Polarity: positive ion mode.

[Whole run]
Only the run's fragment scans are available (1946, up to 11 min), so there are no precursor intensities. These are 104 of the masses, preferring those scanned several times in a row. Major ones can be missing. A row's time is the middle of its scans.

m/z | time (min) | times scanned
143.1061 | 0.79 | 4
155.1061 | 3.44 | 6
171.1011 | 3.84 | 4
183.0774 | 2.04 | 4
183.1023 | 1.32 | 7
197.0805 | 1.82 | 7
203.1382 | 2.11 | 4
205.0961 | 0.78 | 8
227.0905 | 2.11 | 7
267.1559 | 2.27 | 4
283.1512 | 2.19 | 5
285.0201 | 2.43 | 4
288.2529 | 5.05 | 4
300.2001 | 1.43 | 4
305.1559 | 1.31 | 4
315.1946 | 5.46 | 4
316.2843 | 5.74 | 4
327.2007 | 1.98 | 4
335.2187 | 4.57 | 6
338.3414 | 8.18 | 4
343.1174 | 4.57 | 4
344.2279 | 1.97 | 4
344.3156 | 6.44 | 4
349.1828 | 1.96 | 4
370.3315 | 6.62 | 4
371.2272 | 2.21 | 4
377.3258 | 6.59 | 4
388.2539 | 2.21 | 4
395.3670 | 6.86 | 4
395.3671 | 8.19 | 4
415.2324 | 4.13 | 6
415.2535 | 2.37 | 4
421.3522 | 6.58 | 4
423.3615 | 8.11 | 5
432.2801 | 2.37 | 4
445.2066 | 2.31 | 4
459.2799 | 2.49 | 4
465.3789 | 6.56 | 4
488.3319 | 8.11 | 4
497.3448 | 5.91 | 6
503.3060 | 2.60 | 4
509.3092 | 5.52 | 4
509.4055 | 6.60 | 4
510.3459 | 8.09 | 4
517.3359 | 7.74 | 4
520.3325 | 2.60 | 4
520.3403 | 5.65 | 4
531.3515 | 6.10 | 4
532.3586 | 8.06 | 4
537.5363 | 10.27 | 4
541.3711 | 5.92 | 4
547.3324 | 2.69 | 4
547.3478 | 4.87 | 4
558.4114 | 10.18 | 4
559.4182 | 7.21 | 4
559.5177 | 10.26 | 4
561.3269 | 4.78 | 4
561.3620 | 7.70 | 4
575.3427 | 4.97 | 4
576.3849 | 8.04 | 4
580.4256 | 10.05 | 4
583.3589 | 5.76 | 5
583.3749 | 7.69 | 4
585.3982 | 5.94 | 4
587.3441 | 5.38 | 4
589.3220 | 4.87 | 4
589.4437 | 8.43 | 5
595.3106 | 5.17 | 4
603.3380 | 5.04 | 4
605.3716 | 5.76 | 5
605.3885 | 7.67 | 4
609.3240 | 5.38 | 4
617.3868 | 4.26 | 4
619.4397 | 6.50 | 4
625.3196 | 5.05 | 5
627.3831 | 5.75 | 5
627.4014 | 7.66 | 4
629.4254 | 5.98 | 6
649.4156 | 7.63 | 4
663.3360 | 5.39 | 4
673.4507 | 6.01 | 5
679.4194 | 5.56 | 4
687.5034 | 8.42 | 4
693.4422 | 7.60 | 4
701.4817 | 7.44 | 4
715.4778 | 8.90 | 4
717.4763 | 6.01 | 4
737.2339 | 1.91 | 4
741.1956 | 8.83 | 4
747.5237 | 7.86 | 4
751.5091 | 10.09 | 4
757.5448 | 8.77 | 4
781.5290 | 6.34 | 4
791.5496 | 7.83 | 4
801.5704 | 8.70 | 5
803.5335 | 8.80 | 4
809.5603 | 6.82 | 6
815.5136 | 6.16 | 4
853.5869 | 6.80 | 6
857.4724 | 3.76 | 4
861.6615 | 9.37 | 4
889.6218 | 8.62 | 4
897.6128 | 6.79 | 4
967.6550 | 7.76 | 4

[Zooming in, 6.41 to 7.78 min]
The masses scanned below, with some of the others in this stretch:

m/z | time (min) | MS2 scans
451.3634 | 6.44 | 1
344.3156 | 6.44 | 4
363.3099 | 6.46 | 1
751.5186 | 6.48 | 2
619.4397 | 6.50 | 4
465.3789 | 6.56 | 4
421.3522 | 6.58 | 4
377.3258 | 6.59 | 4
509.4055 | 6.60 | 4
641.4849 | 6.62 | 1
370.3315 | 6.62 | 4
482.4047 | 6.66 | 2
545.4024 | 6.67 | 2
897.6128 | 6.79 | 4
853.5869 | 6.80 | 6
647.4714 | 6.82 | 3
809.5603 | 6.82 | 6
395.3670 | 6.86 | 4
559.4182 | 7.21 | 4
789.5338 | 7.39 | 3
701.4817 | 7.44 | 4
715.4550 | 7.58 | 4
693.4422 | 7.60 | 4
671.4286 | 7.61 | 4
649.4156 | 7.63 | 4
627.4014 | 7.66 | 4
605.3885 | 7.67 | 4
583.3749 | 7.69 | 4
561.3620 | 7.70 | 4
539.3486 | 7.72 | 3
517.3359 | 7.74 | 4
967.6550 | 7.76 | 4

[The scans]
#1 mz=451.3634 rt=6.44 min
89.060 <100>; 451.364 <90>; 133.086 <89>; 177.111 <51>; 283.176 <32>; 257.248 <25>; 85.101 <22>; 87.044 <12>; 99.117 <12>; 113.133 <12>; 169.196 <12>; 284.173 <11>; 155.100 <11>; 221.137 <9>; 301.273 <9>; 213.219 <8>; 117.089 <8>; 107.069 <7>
Formula candidates: C24H51O7+, score 0.19. By mass alone: 133.086 C6H13O3+, 107.069 C4H11O3+, 89.060 C4H9O2+, 87.044 C4H7O2+, 85.101 C6H13+.

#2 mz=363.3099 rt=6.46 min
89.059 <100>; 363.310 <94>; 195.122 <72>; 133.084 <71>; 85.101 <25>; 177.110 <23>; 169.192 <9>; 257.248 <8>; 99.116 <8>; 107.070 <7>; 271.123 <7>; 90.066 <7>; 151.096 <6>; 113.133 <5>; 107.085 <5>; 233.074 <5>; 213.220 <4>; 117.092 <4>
Tentatively 3,6,9,12-Tetraoxatetracosan-1-ol, CCCCCCCCCCCCOCCOCCOCCOCCO or a related isomer (C20H42O5, [M+H]+). Confidence 0.57. Likely class: Organooxygen compounds.
Chance of each structure for C20H42O5 [M+H]+: 3,6,9,12-Tetraoxatetracosan-1-ol, CCCCCCCCCCCCOCCOCCOCCOCCO, p=40%; none of these, p=60%
Peak formulas, by exact mass: 363.310 precursor; 213.220 C14H29O+ loss of C6H14O4; 195.122 C8H19O5+ loss of C12H24; 151.096 C6H15O4+; 107.085 C8H11+; 107.070 C4H11O3+; 99.116 C7H15+; 85.101 C6H13+

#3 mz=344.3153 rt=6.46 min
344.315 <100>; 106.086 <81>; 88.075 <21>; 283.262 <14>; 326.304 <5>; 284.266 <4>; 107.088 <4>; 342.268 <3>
Likely N,N-bis(2-hydroxyethyl)hexadecanamide, CCCCCCCCCCCCCCCC(=O)N(CCO)CCO or a close isomer (C20H41NO3, [M+H]+). Confidence 0.78. Likely class: Fatty Acyls.
Peak formulas, by exact mass: 344.315 precursor; 326.304 C20H40NO2+ loss of H2O; 283.262 C18H35O2+ loss of C2H7NO; 106.086 C4H12NO2+; 88.075 C4H10NO+

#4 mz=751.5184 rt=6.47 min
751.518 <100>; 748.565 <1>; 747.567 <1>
Ion formula C37H76NaO13+; adduct and structure open. Another ion of the same compound would help confirm this.

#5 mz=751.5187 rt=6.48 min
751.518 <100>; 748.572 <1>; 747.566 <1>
Ion formula C37H76NaO13+; adduct and structure open. Another ion of the same compound would help confirm this.

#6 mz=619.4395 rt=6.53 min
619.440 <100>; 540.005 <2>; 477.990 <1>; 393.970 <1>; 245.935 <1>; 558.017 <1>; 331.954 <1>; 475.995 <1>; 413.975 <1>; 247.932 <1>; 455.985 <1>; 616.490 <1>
Tentative composition C31H64NaO10+. Another ion of the same compound would help confirm this.

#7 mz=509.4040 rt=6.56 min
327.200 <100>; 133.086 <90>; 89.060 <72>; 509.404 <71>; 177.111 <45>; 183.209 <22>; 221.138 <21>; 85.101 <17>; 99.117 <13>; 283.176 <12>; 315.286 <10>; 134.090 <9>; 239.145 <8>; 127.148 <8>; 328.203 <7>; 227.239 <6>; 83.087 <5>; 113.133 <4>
Ion C27H57O8+, likely [M+H]+ of C27H56O8; structure open. Confidence 0.89.
Chance of each structure for C27H56O8 [M+H]+: CCCCCCCCCCCCCOCCOCCOCCOCCOCCOCCOCCO, p=27%; CC(C)CCCCCCCCCCOCCOCCOCCOCCOCCOCCOCCO, p=11%; none of these, p=62%
Peak formulas, by exact mass: 509.404 precursor; 327.200 C14H31O8+ loss of C13H26; 183.209 C13H27+; 127.148 C9H19+; 113.133 C8H17+; 99.117 C7H15+; 85.101 C6H13+

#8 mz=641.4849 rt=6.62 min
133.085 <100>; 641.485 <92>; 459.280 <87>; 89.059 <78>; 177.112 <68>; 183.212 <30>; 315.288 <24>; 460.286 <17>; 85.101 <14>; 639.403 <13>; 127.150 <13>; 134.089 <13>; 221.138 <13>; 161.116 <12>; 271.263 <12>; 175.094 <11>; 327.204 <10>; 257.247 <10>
By mass alone: 133.085 C6H13O3+, 89.059 C4H9O2+, 85.101 C6H13+.

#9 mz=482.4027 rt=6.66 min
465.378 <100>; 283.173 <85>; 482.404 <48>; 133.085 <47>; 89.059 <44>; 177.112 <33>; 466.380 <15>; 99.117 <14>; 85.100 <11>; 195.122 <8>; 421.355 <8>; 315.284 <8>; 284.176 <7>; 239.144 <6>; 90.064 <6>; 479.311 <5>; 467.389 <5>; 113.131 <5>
Ion C25H56NO7+, likely [M+NH4]+ of C25H52O7; structure open. Confidence 0.88. Likely class: Organooxygen compounds.
Chance of each structure for C25H52O7 [M+NH4]+: CCCCCCCCCCCCCOCCOCCOCCOCCOCCOCCO, p=33%; CC(C)CCCCCCCCCCOCCOCCOCCOCCOCCOCCO, p=15%; none of these, p=52%
Peak formulas, by exact mass: 482.404 precursor; 465.378 C25H53O7+ loss of NH3; 195.122 C8H19O5+; 99.117 C7H15+

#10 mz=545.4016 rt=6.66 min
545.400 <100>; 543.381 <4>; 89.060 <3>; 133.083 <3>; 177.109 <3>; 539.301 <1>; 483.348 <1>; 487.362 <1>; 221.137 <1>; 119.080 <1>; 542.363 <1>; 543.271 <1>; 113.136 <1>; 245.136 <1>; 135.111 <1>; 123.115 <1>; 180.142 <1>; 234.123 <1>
Tentative composition C30H57O8+. This scan alone may not settle the call.

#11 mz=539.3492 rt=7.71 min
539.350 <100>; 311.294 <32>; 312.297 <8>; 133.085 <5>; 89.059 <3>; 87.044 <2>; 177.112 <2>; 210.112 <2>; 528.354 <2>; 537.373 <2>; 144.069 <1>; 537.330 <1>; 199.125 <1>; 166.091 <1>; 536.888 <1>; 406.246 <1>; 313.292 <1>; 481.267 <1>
By mass alone: 133.085 C6H13O3+, 89.059 C4H9O2+, 87.044 C4H7O2+.

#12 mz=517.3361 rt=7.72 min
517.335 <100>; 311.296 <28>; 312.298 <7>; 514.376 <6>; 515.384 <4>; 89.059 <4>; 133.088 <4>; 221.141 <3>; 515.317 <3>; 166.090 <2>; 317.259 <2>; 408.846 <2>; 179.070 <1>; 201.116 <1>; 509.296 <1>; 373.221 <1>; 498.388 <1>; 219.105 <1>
Tentative composition C27H49O9+. This scan alone may not settle the call.

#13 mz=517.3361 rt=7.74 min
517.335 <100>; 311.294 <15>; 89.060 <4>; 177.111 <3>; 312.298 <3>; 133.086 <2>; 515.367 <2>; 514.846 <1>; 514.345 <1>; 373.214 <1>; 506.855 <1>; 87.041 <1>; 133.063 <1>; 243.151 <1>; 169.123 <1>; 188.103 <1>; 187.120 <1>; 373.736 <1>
Tentative composition C27H49O9+. This scan alone may not settle the call. Confidence 0.86.
Peak formulas, by exact mass: 517.335 precursor; 311.294 C20H39O2+; 177.111 C8H17O4+; 133.086 C6H13O3+; 89.060 C4H9O2+

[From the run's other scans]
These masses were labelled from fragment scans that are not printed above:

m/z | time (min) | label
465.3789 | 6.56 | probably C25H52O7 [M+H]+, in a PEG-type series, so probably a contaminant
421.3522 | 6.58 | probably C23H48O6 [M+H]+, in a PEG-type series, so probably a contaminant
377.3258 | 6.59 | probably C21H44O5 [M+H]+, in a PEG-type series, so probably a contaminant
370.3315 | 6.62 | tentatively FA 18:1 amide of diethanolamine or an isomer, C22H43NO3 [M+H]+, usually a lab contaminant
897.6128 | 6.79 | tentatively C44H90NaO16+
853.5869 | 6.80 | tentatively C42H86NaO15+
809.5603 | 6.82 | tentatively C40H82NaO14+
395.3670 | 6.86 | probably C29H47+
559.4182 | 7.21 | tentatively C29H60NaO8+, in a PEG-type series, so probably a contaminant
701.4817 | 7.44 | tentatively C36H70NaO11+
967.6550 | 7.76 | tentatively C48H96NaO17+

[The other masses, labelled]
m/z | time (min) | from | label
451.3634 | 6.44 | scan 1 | unassigned
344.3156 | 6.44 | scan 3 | likely N,N-bis(2-hydroxyethyl)hexadecanamide or an isomer, C20H41NO3 [M+H]+, usually a lab contaminant
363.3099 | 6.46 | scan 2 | tentatively 3,6,9,12-Tetraoxatetracosan-1-ol or an isomer, C20H42O5 [M+H]+, usually a lab contaminant
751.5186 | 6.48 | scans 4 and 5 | probably C37H76NaO13+
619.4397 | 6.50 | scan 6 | tentatively C31H64NaO10+
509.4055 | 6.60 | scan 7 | probably C27H56O8 [M+H]+, in a PEG-type series, so probably a contaminant
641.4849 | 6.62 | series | probably an ethoxylated polymer, one of a series 44.026 Da apart in neutral mass
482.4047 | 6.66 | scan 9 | probably C25H52O7 [M+NH4]+
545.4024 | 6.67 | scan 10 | tentatively C30H57O8+
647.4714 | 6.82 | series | probably an ethoxylated polymer, one of a series 44.026 Da apart in neutral mass
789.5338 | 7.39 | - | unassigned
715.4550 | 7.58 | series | probably an ethoxylated polymer, one of a series 44.026 Da apart in neutral mass
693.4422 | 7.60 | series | probably an ethoxylated polymer, one of a series 44.026 Da apart in neutral mass
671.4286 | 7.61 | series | probably an ethoxylated polymer, one of a series 44.026 Da apart in neutral mass
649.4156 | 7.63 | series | probably an ethoxylated polymer, one of a series 44.026 Da apart in neutral mass
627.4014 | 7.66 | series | probably an ethoxylated polymer, one of a series 44.026 Da apart in neutral mass
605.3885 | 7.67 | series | probably an ethoxylated polymer, one of a series 44.026 Da apart in neutral mass
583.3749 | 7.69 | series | probably an ethoxylated polymer, one of a series 44.026 Da apart in neutral mass
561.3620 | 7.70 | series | probably an ethoxylated polymer, one of a series 44.026 Da apart in neutral mass
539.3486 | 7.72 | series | probably an ethoxylated polymer, one of a series 44.026 Da apart in neutral mass
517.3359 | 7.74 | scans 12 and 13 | tentatively C27H49O9+, in a PEG-type series, so probably a contaminant